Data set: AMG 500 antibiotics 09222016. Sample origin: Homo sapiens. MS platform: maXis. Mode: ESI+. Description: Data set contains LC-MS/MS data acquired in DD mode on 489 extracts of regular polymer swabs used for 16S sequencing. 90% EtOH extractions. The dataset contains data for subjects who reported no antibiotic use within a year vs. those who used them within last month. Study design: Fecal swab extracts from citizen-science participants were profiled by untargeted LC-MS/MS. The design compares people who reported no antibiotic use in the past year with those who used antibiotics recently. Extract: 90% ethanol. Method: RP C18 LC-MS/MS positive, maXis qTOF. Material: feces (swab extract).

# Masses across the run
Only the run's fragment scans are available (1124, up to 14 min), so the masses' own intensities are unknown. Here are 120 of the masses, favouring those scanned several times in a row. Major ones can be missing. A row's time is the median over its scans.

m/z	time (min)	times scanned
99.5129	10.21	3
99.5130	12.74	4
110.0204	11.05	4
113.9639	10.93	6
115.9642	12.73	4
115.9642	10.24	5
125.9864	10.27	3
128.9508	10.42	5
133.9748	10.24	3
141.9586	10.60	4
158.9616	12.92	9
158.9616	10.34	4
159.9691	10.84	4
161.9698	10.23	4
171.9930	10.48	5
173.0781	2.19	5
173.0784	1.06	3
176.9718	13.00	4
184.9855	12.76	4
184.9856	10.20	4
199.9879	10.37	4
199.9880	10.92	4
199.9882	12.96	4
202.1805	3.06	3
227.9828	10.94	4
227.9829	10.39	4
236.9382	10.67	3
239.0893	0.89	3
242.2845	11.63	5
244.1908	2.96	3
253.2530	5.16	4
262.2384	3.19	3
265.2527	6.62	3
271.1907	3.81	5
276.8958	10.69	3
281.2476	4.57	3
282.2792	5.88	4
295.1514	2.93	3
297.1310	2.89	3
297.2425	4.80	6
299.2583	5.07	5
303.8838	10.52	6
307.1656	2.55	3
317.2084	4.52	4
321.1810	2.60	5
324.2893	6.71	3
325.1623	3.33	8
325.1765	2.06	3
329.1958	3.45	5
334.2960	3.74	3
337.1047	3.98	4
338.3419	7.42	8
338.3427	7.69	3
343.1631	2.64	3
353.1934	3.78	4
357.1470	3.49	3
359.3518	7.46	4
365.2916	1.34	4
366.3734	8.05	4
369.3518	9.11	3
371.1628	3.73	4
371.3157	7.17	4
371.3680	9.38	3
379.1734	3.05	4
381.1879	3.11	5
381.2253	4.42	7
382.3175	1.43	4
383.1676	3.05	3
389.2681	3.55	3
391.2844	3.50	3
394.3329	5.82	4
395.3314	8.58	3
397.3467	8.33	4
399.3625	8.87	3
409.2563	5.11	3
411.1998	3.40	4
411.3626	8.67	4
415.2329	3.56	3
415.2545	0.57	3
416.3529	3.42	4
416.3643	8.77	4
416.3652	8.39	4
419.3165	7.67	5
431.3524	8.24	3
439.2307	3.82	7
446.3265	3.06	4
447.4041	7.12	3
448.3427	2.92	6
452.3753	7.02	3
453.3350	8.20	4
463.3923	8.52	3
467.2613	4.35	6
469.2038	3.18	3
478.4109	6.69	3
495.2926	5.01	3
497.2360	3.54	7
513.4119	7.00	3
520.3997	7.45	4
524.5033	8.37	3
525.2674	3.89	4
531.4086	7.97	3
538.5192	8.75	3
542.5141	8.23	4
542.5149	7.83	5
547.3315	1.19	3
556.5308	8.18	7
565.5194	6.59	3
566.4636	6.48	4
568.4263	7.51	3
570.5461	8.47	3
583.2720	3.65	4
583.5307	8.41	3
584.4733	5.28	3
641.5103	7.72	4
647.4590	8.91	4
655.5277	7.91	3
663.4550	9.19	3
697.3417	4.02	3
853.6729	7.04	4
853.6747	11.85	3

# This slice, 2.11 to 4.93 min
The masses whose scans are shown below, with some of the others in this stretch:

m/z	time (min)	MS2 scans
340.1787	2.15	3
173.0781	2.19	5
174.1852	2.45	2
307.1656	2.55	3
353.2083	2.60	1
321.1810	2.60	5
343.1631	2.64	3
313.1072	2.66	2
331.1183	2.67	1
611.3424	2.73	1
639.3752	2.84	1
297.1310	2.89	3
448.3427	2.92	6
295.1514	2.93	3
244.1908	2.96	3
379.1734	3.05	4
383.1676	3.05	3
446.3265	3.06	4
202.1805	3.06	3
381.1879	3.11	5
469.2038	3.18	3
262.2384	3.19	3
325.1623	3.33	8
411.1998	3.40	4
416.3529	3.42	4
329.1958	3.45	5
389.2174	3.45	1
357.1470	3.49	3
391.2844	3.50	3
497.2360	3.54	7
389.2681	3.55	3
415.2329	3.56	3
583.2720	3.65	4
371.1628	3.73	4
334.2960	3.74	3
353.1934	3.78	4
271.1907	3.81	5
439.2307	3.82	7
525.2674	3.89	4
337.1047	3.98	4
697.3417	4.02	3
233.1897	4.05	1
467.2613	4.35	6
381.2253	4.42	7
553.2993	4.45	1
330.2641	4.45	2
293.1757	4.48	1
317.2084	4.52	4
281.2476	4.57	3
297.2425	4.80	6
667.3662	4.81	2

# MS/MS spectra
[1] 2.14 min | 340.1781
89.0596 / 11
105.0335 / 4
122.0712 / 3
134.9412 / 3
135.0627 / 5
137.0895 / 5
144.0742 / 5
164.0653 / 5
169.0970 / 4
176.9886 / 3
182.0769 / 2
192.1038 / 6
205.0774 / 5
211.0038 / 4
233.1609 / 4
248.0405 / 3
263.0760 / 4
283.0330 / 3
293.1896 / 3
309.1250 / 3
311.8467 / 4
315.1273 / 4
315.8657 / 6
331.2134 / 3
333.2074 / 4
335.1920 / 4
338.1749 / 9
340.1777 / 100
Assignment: Small ions: 169.0970 C8H13N2O2+, 122.0712 C6H8N3+, 89.0596 C4H9O2+. Often a marker: 89.0596 (polyethylene glycol unit); isomers are possible.

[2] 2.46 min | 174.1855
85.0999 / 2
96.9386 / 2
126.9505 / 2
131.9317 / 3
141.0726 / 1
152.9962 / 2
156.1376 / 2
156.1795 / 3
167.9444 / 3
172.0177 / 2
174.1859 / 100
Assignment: Ion formula probably C10H24NO+. This scan alone may not settle the call.

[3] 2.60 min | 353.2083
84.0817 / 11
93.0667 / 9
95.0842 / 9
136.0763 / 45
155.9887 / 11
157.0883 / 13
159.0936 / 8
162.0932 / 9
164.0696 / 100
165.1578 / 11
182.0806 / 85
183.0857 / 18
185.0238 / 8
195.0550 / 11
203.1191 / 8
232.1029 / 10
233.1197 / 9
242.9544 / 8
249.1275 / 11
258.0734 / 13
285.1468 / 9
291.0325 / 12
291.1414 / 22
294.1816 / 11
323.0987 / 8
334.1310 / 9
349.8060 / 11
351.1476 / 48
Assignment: Ion formula probably C18H29N2O5+. This scan alone may not settle the call.

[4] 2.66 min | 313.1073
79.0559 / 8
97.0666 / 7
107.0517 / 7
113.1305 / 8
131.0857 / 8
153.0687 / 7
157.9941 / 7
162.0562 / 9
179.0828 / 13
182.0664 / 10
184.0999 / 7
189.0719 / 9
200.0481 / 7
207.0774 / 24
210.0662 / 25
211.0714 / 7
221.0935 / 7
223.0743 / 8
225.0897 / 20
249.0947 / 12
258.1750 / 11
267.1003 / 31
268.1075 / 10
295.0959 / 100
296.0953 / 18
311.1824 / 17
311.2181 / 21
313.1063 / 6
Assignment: Ion formula probably C18H17O5+.

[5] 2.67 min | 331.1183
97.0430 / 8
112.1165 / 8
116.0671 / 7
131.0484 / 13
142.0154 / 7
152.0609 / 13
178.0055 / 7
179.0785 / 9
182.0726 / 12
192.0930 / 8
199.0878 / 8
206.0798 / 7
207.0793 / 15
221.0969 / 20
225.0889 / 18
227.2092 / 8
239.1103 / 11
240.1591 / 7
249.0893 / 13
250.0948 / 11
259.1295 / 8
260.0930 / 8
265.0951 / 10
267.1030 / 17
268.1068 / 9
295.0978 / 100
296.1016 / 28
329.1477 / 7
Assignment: Mass differences fit 2 H2O to 295.0978, CH2O2 + H2O to 267.1030.

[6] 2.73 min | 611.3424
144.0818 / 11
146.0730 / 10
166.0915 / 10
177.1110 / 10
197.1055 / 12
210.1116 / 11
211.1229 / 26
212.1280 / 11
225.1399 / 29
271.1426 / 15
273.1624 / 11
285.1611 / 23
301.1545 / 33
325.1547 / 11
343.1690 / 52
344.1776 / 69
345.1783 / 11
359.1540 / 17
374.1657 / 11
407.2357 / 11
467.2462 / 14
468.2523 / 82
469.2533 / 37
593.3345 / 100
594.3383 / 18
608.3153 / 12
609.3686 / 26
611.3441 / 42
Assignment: C33H47N4O7+; most likely C33H46N4O7 as [M+H]+. No structure assigned. Class: Tetrapyrroles and derivatives. This scan alone may not settle the call.
Fragment ions:
- 611.3441: C33H47N4O7+ (precursor)
- 593.3345: C33H45N4O6+ loss of H2O
- 468.2523: C28H36O6+•
- 467.2462: C31H33NO3+•
- 344.1776: C24H24O2+•
- 343.1690: C24H23O2+
- 325.1547: C19H21N2O3+
- 301.1545: C17H21N2O3+
- 285.1611: C17H21N2O2+
- 271.1426: C13H21NO5+•
- 225.1399: C15H17N2+
- 211.1229: C14H15N2+
- 210.1116: C9H14N4O2+•
- 197.1055: C10H15NO3+•
- 144.0818: C10H10N+

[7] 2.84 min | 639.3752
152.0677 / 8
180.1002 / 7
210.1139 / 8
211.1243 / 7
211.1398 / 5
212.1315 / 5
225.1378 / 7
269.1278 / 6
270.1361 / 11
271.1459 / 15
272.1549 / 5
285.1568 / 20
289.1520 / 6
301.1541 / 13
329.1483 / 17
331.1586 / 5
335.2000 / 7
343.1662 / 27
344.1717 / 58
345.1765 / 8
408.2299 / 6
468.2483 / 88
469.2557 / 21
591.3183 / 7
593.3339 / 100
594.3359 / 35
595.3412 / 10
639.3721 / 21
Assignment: C35H51N4O7+; most likely C35H50N4O7 as [M+H]+. No structure assigned. Class: Tetrapyrroles and derivatives.
Fragment ions:
- 639.3721: C35H51N4O7+ (precursor)
- 593.3339: C33H45N4O6+ loss of C2H6O
- 591.3183: C33H43N4O6+
- 344.1717: C16H26NO7+
- 343.1662: C19H23N2O4+
- 329.1483: C15H23NO7+•
- 289.1520: C11H21N4O5+
- 285.1568: C12H21N4O4+
- 270.1361: C16H18N2O2+•
- 211.1398: C6H19N4O4+
- 211.1243: C14H15N2+
- 152.0677: C3H10N3O4+

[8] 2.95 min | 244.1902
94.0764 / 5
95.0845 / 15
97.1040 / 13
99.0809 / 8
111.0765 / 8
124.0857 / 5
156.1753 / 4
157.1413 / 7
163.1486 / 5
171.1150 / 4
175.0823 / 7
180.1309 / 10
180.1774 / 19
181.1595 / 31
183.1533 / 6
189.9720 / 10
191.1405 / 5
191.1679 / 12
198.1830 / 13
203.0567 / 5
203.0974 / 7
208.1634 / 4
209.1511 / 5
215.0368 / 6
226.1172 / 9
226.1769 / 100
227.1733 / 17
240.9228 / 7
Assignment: Ion formula probably C13H26NO3+.

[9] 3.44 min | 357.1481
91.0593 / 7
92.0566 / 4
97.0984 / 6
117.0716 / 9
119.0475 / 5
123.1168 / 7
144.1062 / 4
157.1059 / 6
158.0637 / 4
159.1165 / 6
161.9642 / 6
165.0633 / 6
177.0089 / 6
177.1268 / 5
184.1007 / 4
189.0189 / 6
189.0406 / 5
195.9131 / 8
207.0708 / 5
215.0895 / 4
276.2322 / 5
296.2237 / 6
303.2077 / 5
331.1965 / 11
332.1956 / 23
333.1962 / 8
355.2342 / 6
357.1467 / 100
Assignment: Small ions: 123.1168 C9H15+.

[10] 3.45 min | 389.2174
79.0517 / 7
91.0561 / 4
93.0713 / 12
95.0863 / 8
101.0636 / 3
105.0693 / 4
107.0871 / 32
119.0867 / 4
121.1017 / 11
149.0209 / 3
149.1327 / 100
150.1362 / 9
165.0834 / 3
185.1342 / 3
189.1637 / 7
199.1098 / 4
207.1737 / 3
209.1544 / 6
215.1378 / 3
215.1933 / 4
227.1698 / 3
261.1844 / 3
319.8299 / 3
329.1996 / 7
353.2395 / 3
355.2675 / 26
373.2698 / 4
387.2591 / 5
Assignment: Ion formula probably C19H33O8+. This scan alone may not settle the call.
Structure candidates for C19H32O8 [M+H]+, most likely first:
- Rehmaionoside C, CC(=O)C=CC1(O)C(C)(C)CCCC1(C)OC1OC(CO)C(O)C(O)C1O: 0.10
- Dihydroroseoside, CC(C=CC1(O)C(C)CC(=O)CC1(C)C)OC1OC(CO)C(O)C(O)C1O: 0.08
- CC(=O)C=CC1C(C)C(OC2OC(CO)C(O)C(O)C2O)C(O)CC1(C)C: 0.07
- not listed: 0.75
Fragment ions:
- 209.1544: C13H21O2+
- 189.1637: C14H21+
- 149.1327: C11H17+
- 121.1017: C9H13+
- 119.0867: C9H11+
- 105.0693: C8H9+
- 95.0863: C7H11+

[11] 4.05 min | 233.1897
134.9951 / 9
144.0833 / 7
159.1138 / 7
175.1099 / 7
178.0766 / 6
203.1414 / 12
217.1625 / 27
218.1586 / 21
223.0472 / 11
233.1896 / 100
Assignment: The ion is C16H25O+. This scan alone may not settle the call.

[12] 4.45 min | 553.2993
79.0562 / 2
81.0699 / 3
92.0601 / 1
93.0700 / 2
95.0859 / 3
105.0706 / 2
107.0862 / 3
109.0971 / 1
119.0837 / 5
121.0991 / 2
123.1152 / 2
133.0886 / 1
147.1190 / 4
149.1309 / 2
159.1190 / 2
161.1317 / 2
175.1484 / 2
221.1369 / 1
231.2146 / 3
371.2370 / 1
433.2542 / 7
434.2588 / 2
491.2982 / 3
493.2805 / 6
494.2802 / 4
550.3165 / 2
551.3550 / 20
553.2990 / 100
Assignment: Mass differences fit C2H4O2 to 493.2805. Small ions: 95.0859 C7H11+, 93.0700 C7H9+, 81.0699 C6H9+.

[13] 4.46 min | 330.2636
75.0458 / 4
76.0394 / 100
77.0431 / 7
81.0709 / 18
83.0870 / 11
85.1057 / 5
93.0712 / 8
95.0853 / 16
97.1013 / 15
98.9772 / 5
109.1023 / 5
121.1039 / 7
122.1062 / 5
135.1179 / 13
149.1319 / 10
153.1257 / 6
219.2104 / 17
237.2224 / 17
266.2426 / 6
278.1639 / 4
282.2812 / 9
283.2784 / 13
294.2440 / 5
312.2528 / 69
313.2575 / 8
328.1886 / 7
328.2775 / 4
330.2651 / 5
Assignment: [M+H]+ of C18H35NO4; a weak lead is 3-hydroxyhexadecanoyl glycine, CCCCCCCCCCCCCC(O)CC(=O)NCC(=O)O or something close to it. This scan alone may not settle the call.
Structure candidates for C18H35NO4 [M+H]+, most likely first:
- 3-hydroxyhexadecanoyl glycine, CCCCCCCCCCCCCC(O)CC(=O)NCC(=O)O: 0.19
- not listed: 0.81
Fragment ions:
- 330.2651: C18H36NO4+ (precursor)
- 294.2440: C18H32NO2+ loss of 2 H2O
- 237.2224: C16H29O+ loss of C2H7NO3
- 219.2104: C16H27+
- 149.1319: C11H17+
- 135.1179: C10H15+
- 109.1023: C8H13+
- 97.1013: C7H13+
- 95.0853: C7H11+
- 81.0709: C6H9+
- 76.0394: C2H6NO2+

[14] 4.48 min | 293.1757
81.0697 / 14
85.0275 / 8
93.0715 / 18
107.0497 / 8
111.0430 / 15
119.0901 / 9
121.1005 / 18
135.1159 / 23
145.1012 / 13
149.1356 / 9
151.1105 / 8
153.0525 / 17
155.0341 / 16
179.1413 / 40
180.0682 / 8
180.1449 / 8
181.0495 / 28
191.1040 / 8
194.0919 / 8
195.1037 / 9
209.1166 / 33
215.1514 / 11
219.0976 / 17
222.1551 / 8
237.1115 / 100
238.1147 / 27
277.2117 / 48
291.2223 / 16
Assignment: Ion formula probably C17H25O4+. This scan alone may not settle the call.

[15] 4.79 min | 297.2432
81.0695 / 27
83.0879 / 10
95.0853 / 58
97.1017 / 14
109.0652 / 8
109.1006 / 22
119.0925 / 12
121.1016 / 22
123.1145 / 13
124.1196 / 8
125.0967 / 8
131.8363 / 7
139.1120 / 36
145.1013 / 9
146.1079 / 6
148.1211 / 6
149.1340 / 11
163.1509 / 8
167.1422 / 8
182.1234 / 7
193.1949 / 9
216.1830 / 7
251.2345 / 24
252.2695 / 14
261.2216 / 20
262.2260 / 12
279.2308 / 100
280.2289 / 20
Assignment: The ion is C18H33O3+. This scan alone may not settle the call.

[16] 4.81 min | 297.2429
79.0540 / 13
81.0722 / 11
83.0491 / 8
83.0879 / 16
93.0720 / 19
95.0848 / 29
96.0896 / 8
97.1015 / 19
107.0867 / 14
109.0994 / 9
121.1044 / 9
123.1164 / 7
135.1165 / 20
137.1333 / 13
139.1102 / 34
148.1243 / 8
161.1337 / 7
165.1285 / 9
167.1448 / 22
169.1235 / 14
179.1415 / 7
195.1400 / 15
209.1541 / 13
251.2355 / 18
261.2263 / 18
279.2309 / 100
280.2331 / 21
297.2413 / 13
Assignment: The ion is C18H33O3+. This scan alone may not settle the call.

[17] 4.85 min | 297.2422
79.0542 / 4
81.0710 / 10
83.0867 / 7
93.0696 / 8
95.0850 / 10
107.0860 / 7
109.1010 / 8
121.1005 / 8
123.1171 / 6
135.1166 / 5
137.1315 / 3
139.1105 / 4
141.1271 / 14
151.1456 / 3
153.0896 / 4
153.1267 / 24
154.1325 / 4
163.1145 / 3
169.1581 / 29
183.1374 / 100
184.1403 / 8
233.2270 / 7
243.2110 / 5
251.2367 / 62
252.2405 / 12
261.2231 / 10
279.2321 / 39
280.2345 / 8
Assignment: C18H33O3+; most likely C18H32O3 as [M+H]+. No structure assigned.
Fragment ions:
- 279.2321: C18H31O2+ loss of H2O
- 251.2367: C17H31O+ loss of CH2O2
- 243.2110: C18H27+ loss of 3 H2O
- 233.2270: C17H29+ loss of CH2O2 + H2O
- 183.1374: C11H19O2+
- 169.1581: C11H21O+
- 153.1267: C10H17O+
- 141.1271: C9H17O+
- 135.1166: C10H15+
- 123.1171: C9H15+
- 121.1005: C9H13+
- 109.1010: C8H13+
- 107.0860: C8H11+
- 95.0850: C7H11+
- 93.0696: C7H9+
- 81.0710: C6H9+

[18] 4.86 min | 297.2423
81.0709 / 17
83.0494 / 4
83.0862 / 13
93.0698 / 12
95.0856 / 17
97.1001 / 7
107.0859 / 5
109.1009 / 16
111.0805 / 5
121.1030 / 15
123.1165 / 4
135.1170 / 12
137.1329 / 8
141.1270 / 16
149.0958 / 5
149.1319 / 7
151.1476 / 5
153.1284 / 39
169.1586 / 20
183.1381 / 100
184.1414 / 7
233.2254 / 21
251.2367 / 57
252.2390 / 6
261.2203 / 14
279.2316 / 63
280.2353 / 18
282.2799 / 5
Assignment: C18H33O3+; most likely C18H32O3 as [M+H]+. No structure assigned.
Fragment ions:
- 279.2316: C18H31O2+ loss of H2O
- 251.2367: C17H31O+ loss of CH2O2
- 183.1381: C11H19O2+
- 169.1586: C11H21O+
- 153.1284: C10H17O+
- 151.1476: C11H19+
- 149.1319: C11H17+
- 149.0958: C10H13O+
- 141.1270: C9H17O+
- 137.1329: C10H17+
- 135.1170: C10H15+
- 123.1165: C9H15+
- 111.0805: C7H11O+
- 109.1009: C8H13+
- 107.0859: C8H11+
- 95.0856: C7H11+
- 93.0698: C7H9+
- 83.0862: C6H11+
- 83.0494: C5H7O+
- 81.0709: C6H9+

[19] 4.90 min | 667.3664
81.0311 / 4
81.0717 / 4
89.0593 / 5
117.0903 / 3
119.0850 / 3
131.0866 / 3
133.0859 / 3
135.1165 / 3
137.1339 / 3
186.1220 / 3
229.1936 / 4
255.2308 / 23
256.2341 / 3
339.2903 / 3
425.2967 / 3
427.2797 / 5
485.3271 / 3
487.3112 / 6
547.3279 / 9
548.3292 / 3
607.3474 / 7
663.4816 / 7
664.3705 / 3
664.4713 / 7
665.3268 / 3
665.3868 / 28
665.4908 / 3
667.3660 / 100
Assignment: Ion formula probably C33H56NaO12+.

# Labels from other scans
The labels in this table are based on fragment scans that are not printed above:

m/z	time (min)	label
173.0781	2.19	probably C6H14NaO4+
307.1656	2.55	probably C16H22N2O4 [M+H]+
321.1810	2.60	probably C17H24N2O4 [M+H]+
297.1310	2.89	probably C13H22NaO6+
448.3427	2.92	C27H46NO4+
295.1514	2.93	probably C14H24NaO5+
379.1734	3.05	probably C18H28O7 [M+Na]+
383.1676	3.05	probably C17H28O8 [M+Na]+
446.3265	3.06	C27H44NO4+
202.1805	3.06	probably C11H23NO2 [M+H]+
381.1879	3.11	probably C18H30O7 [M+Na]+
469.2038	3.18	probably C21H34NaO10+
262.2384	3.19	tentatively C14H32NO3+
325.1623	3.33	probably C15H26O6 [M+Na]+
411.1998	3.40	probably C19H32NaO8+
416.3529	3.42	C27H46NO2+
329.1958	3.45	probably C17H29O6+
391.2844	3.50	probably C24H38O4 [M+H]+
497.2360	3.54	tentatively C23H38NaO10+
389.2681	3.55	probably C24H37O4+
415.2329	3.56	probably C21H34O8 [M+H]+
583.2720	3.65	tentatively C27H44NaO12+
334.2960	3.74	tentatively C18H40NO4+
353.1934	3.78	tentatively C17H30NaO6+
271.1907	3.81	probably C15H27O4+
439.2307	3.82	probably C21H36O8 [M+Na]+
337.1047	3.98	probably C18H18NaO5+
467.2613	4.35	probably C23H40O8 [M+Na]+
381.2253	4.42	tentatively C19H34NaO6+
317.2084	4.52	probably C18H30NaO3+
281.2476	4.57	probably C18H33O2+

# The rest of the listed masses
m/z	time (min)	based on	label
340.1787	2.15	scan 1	not assigned
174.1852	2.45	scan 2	tentatively C10H24NO+
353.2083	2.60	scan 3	tentatively C18H29N2O5+
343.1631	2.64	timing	probably [M+Na]+ of the molecule that gives 321.1810 (C17H24N2O4)
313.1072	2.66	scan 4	tentatively C18H17O5+
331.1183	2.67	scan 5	not assigned
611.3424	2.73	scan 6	probably C33H46N4O7 [M+H]+
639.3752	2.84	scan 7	probably C35H50N4O7 [M+H]+
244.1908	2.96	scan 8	tentatively C13H26NO3+
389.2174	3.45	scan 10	tentatively C19H33O8+
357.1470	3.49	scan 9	not assigned
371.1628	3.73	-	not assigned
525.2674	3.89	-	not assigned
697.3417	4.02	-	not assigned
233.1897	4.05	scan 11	probably C16H25O+
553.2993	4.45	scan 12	not assigned
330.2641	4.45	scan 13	tentatively 3-hydroxyhexadecanoyl glycine or an isomer, C18H35NO4 [M+H]+
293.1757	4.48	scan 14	tentatively C17H25O4+
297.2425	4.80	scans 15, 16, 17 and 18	probably C18H32O3 [M+H]+
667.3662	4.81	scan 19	tentatively C33H56NaO12+

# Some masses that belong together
- At 2.60 min, 2 masses probably come from one molecule, C17H24N2O4: 321.1810 [M+H]+ and 343.1631 [M+Na]+.